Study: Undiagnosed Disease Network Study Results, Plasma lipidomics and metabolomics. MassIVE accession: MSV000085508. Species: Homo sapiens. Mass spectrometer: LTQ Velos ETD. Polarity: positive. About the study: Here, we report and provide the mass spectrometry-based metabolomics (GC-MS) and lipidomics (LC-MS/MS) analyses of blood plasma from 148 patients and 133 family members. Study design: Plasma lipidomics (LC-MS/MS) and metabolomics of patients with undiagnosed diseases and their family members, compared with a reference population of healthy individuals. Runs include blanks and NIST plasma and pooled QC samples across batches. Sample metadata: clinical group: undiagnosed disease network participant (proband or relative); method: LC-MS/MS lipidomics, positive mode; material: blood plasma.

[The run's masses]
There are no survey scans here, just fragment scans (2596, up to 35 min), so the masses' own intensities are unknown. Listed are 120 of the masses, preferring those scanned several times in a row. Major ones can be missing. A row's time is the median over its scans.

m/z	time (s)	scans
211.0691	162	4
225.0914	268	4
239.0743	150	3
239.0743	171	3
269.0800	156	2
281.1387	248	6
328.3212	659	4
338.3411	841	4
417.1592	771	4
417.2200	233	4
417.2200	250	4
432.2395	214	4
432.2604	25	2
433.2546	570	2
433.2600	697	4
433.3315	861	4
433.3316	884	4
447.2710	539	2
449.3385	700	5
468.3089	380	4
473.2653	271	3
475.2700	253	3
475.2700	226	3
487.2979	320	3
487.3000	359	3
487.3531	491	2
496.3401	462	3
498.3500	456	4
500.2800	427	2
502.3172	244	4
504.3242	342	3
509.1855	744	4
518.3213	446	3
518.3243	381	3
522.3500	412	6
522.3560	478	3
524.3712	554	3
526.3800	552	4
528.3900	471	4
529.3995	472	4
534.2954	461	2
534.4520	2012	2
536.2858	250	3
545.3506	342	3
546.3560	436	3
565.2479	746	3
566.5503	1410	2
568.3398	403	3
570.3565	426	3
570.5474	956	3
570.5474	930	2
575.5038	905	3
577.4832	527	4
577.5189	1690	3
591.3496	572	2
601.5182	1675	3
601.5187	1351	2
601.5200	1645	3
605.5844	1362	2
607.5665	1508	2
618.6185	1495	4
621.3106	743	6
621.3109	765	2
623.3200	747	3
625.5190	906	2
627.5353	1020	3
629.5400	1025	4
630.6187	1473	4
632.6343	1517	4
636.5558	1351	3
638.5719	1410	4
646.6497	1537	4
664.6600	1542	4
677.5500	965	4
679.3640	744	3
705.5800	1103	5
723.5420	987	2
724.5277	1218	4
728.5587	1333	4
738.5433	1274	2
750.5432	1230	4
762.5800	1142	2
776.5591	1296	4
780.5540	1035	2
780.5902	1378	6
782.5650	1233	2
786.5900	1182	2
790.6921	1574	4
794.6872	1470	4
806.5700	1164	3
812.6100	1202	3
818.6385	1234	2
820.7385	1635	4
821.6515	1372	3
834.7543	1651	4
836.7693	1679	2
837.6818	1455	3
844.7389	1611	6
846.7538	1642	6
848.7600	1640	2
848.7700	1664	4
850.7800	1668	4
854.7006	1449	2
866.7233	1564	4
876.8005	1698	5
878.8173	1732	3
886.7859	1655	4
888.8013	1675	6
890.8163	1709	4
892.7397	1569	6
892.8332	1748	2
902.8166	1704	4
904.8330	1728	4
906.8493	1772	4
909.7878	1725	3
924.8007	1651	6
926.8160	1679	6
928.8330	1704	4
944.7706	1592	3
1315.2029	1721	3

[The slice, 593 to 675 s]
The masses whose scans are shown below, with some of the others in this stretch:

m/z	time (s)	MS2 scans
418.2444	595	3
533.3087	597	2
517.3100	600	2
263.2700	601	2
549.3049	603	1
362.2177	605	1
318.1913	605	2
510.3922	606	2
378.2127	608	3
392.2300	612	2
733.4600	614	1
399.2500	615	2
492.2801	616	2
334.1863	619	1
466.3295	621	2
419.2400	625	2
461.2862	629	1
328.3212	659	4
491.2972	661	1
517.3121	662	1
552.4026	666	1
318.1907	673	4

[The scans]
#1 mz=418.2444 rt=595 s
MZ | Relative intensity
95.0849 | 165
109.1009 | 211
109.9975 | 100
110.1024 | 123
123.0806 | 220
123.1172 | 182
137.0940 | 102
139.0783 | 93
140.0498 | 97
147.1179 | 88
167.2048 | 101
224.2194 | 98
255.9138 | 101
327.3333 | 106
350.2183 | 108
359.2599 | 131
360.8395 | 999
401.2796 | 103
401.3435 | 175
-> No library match. No formula scored well. Small ions: 123.1172 C9H15+, 123.0806 C8H11O+, 109.1009 C8H13+, 95.0849 C7H11+.

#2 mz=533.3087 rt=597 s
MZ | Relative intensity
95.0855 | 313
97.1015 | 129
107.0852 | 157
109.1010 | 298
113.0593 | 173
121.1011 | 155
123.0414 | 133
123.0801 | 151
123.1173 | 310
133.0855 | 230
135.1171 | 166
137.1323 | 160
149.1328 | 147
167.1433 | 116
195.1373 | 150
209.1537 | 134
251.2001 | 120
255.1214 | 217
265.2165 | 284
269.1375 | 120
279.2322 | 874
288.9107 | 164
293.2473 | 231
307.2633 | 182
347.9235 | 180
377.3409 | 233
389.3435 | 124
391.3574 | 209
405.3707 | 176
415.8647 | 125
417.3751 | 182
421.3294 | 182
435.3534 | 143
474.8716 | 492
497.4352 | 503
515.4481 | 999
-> Ion formula probably C30H45O8+. A better scan would help confirm this.
Peak assignments:
- 307.2633 C20H35O2+
- 293.2473 C19H33O2+
- 279.2322 C18H31O2+
- 269.1375 C14H21O5+
- 265.2165 C17H29O2+
- 251.2001 C16H27O2+
- 209.1537 C13H21O2+
- 195.1373 C12H19O2+
- 167.1433 C11H19O+
- 149.1328 C11H17+
- 137.1323 C10H17+
- 135.1171 C10H15+
- 123.1173 C9H15+
- 123.0801 C8H11O+
- 121.1011 C9H13+
- 113.0593 C6H9O2+
- 109.1010 C8H13+
- 107.0852 C8H11+
- 97.1015 C7H13+
- 95.0855 C7H11+

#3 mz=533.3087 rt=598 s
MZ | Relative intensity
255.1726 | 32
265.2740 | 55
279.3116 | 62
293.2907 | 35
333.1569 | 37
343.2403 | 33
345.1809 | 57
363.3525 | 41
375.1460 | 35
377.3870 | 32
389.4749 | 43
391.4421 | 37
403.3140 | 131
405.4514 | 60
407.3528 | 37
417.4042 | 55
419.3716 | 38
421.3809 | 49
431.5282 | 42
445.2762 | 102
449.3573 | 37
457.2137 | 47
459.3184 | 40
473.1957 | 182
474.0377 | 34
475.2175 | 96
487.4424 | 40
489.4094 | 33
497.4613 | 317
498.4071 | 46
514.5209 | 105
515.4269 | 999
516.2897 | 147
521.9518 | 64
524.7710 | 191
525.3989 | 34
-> Ion formula probably C30H45O8+. A better scan would help confirm this.

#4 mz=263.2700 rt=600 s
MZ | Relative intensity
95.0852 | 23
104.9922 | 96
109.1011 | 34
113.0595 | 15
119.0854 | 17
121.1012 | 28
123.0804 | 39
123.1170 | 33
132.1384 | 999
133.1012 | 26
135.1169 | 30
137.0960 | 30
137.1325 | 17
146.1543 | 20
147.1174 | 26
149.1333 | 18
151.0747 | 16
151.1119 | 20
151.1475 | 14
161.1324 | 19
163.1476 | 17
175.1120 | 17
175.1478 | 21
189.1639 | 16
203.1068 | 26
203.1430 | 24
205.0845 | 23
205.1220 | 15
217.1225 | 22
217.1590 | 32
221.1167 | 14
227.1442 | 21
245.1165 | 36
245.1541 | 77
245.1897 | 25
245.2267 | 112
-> Ion formula probably C14H35N2O2+.
Peak assignments:
- 132.1384 C7H18NO+

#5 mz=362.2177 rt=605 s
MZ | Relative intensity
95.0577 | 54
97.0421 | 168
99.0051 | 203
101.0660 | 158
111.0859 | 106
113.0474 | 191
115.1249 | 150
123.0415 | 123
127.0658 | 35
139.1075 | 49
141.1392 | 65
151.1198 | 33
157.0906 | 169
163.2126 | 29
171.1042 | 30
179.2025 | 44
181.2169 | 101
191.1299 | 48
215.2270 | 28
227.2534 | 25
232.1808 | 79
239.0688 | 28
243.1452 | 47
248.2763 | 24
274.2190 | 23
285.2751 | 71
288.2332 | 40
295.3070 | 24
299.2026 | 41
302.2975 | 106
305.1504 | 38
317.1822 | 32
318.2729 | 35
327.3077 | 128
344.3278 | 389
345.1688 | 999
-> Composition C17H32NO7+; not identified further. A better scan would help confirm this.

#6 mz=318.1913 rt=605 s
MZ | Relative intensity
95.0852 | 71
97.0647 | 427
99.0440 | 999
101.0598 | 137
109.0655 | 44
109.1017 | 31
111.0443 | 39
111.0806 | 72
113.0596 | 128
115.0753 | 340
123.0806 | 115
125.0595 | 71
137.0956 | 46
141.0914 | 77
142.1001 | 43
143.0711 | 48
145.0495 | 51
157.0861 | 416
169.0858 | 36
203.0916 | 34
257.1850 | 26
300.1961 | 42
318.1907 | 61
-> C15H28NO6+; most likely C15H24O6 as [M+NH4]+. No structure assigned.
Peak assignments:
- 318.1907 C15H28NO6+ precursor
- 157.0861 C8H13O3+
- 145.0495 C6H9O4+
- 143.0711 C7H11O3+
- 141.0914 C8H13O2+
- 137.0956 C9H13O+
- 125.0595 C7H9O2+
- 123.0806 C8H11O+
- 115.0753 C6H11O2+
- 113.0596 C6H9O2+
- 111.0806 C7H11O+
- 109.0655 C7H9O+
- 101.0598 C5H9O2+
- 99.0440 C5H7O2+
- 97.0647 C6H9O+
- 95.0852 C7H11+
Structure candidates for C15H24O6 [M+NH4]+, most likely first:
- CC=COC1C(C2COC(C)(C)O2)OC2OC(C)(C)OC21: 0.11
- none of these: 0.89

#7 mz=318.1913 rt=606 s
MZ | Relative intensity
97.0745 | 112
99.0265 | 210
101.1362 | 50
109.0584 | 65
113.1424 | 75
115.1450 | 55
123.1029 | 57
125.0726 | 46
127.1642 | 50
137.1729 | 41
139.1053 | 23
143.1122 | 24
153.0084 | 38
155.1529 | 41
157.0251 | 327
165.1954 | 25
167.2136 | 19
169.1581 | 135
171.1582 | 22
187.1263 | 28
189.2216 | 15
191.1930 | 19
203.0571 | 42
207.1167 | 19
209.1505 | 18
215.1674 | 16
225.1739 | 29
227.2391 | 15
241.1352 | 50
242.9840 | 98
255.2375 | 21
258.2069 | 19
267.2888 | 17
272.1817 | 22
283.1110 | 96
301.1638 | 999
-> C15H28NO6+; most likely C15H24O6 as [M+NH4]+. No structure assigned. A better scan would help confirm this.
Peak assignments:
- 301.1638 C15H25O6+ (loss of NH3)
- 169.1581 C11H21O+
Structure candidates for C15H24O6 [M+NH4]+, most likely first:
- CC=COC1C(C2COC(C)(C)O2)OC2OC(C)(C)OC21: 0.10
- none of these: 0.90

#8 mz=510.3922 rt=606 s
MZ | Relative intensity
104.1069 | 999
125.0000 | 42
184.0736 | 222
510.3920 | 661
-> Probably LPC O-18:0, C26H56NO6P, as [M+H]+.
Peak assignments:
- 510.3920 C26H57NO6P+ precursor
- 184.0736 C5H15NO4P+
- 125.0000 C2H6O4P+
- 104.1069 C5H14NO+

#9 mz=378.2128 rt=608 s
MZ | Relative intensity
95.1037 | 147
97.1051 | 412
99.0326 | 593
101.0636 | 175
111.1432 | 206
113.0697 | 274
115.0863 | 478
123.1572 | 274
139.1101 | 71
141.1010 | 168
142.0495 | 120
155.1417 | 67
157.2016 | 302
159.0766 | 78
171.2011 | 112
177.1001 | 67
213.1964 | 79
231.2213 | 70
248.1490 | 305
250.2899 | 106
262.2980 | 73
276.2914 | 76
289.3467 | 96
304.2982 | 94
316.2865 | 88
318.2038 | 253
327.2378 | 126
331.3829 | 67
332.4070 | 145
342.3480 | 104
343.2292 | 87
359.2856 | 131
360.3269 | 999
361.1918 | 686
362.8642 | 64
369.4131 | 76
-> Ion formula probably C17H32NO8+. A better scan would help confirm this.

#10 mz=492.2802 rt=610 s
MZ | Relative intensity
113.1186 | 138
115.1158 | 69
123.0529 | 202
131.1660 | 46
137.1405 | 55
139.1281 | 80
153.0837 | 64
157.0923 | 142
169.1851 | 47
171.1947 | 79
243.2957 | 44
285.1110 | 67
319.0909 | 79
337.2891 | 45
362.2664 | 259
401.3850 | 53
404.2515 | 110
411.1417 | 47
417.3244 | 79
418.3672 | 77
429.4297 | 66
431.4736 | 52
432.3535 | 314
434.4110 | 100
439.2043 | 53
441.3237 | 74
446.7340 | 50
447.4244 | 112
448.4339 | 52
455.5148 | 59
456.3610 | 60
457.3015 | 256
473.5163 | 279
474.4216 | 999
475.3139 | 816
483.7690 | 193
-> Composition C23H42NO10+; not identified further. A better scan would help confirm this.

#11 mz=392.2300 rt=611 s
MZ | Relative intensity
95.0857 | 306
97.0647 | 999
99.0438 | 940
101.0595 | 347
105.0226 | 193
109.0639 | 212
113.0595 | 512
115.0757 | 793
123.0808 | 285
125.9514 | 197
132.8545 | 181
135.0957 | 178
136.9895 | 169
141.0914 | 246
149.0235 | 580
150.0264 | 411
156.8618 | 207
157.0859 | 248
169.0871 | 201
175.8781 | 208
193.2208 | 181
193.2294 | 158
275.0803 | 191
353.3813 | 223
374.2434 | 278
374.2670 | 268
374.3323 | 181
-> Ion formula probably C18H34NO8+. A better scan would help confirm this.
Peak assignments:
- 157.0859 C8H13O3+
- 149.0235 C8H5O3+
- 141.0914 C8H13O2+
- 123.0808 C8H11O+
- 115.0757 C6H11O2+
- 113.0595 C6H9O2+
- 109.0639 C7H9O+
- 101.0595 C5H9O2+
- 99.0438 C5H7O2+
- 97.0647 C6H9O+
- 95.0857 C7H11+

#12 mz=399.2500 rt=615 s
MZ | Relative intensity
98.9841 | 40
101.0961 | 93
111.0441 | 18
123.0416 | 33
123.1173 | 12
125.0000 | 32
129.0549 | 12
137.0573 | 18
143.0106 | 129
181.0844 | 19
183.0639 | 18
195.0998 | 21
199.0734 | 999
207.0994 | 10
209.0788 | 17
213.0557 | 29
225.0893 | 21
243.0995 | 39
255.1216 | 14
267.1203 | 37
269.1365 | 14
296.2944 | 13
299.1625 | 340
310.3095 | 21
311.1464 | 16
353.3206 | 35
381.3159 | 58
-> Level 3: C18H39O7P | [M+H]+ | Tri(butoxyethyl)phosphate or isomer | C(CC)COCCOP(=O)(OCCOCCCC)OCCOCCCC. Compound class: Organic phosphoric acids and derivatives.
Peak assignments:
- 299.1625 C12H28O6P+
- 243.0995 C8H20O6P+
- 225.0893 C8H18O5P+
- 199.0734 C6H16O5P+
- 143.0106 C2H8O5P+
- 125.0000 C2H6O4P+
- 101.0961 C6H13O+
- 98.9841 H4O4P+

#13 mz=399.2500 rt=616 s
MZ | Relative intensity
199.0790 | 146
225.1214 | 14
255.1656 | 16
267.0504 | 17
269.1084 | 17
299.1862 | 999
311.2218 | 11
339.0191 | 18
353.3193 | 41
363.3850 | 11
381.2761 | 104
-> Composition C18H40O7P+; not identified further. A better scan would help confirm this.

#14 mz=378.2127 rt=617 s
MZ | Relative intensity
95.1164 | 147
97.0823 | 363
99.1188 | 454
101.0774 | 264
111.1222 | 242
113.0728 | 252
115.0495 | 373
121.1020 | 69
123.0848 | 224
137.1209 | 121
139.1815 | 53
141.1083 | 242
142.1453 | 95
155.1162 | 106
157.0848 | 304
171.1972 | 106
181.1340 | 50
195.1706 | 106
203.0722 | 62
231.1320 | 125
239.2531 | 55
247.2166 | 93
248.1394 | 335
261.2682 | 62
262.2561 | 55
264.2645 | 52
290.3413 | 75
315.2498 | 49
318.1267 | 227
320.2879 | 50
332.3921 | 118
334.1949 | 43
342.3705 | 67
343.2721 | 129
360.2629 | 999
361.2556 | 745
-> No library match. No formula scored well. Small ions: 121.1020 C9H13+, 115.0495 C4H7N2O2+.

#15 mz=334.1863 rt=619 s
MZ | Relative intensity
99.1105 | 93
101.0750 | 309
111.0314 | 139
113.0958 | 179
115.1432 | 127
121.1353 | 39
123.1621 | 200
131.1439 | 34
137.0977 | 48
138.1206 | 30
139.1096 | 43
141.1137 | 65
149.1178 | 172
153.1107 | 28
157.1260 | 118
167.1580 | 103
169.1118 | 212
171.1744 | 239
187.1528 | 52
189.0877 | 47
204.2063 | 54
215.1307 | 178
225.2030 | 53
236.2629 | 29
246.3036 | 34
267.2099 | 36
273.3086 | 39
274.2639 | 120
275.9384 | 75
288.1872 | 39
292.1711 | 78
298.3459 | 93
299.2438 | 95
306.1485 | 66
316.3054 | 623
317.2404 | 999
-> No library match. No formula scored well. Small ions: 171.1744 C11H23O+, 149.1178 C7H17O3+.

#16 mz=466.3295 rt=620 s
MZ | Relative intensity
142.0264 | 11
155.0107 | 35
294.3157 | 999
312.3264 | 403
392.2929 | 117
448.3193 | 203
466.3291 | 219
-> C23H49NO6P+; most likely C23H48NO6P as [M+H]+. No structure assigned. Likely class: Glycerophospholipids.
Peak assignments:
- 466.3291 C23H49NO6P+ precursor
- 448.3193 C23H47NO5P+ (loss of H2O)
- 392.2929 C20H43NO4P+ (loss of C3H6O2)
- 312.3264 C20H42NO+
- 294.3157 C20H40N+

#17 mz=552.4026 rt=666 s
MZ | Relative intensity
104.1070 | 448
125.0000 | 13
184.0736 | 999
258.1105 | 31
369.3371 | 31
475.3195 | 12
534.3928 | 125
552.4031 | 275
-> Level 3: LPC 20:0 | C28H58NO7P | [M+H]+.
Peak assignments:
- 552.4031 C28H59NO7P+ precursor
- 534.3928 C28H57NO6P+ (loss of H2O)
- 184.0736 C5H15NO4P+
- 104.1070 C5H14NO+

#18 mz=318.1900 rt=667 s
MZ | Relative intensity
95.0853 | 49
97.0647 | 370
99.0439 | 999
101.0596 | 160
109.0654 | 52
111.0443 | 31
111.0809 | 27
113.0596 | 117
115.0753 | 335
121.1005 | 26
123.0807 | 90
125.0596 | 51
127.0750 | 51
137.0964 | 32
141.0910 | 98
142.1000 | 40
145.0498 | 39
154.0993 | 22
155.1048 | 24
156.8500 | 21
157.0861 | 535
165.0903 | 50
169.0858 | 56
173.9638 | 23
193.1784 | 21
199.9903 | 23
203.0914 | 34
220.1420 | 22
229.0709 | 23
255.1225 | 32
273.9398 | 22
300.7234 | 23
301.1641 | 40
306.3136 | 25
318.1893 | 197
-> C15H28NO6+; most likely C15H24O6 as [M+NH4]+. No structure assigned.
Peak assignments:
- 318.1893 C15H28NO6+ precursor
- 301.1641 C15H25O6+ (loss of NH3)
- 169.0858 C9H13O3+
- 165.0903 C10H13O2+
- 157.0861 C8H13O3+
- 141.0910 C8H13O2+
- 127.0750 C7H11O2+
- 125.0596 C7H9O2+
- 123.0807 C8H11O+
- 115.0753 C6H11O2+
- 113.0596 C6H9O2+
- 109.0654 C7H9O+
- 101.0596 C5H9O2+
- 99.0439 C5H7O2+
- 97.0647 C6H9O+
- 95.0853 C7H11+

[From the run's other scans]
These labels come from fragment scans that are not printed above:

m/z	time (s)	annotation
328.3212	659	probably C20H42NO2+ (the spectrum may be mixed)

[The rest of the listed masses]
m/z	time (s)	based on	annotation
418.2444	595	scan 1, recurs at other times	unassigned (perhaps background, or a peak's tail)
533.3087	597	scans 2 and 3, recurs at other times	tentatively C30H45O8+ (perhaps background, or a peak's tail)
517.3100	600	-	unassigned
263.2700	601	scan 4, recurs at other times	tentatively C14H35N2O2+ (perhaps background, or a peak's tail)
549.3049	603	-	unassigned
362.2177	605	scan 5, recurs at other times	probably C17H32NO7+ (perhaps background, or a peak's tail)
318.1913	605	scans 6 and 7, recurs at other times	probably C15H24O6 [M+NH4]+ (perhaps background, or a peak's tail)
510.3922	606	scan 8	likely LPC O-18:0, C26H56NO6P [M+H]+
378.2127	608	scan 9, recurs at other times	tentatively C17H32NO8+ (perhaps background, or a peak's tail)
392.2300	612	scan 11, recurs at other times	tentatively C18H34NO8+ (perhaps background, or a peak's tail)
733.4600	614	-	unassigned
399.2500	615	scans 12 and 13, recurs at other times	tentatively Tri(butoxyethyl)phosphate or an isomer, C18H39O7P [M+H]+, usually a lab contaminant (perhaps background, or a peak's tail)
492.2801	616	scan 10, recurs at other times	probably C23H42NO10+ (perhaps background, or a peak's tail)
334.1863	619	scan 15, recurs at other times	unassigned (perhaps background, or a peak's tail)
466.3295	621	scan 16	probably C23H48NO6P [M+H]+
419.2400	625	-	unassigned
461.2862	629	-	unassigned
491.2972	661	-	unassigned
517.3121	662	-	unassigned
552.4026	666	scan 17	LPC 20:0, C28H58NO7P [M+H]+
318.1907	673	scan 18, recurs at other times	probably C15H24O6 [M+NH4]+ (perhaps background, or a peak's tail)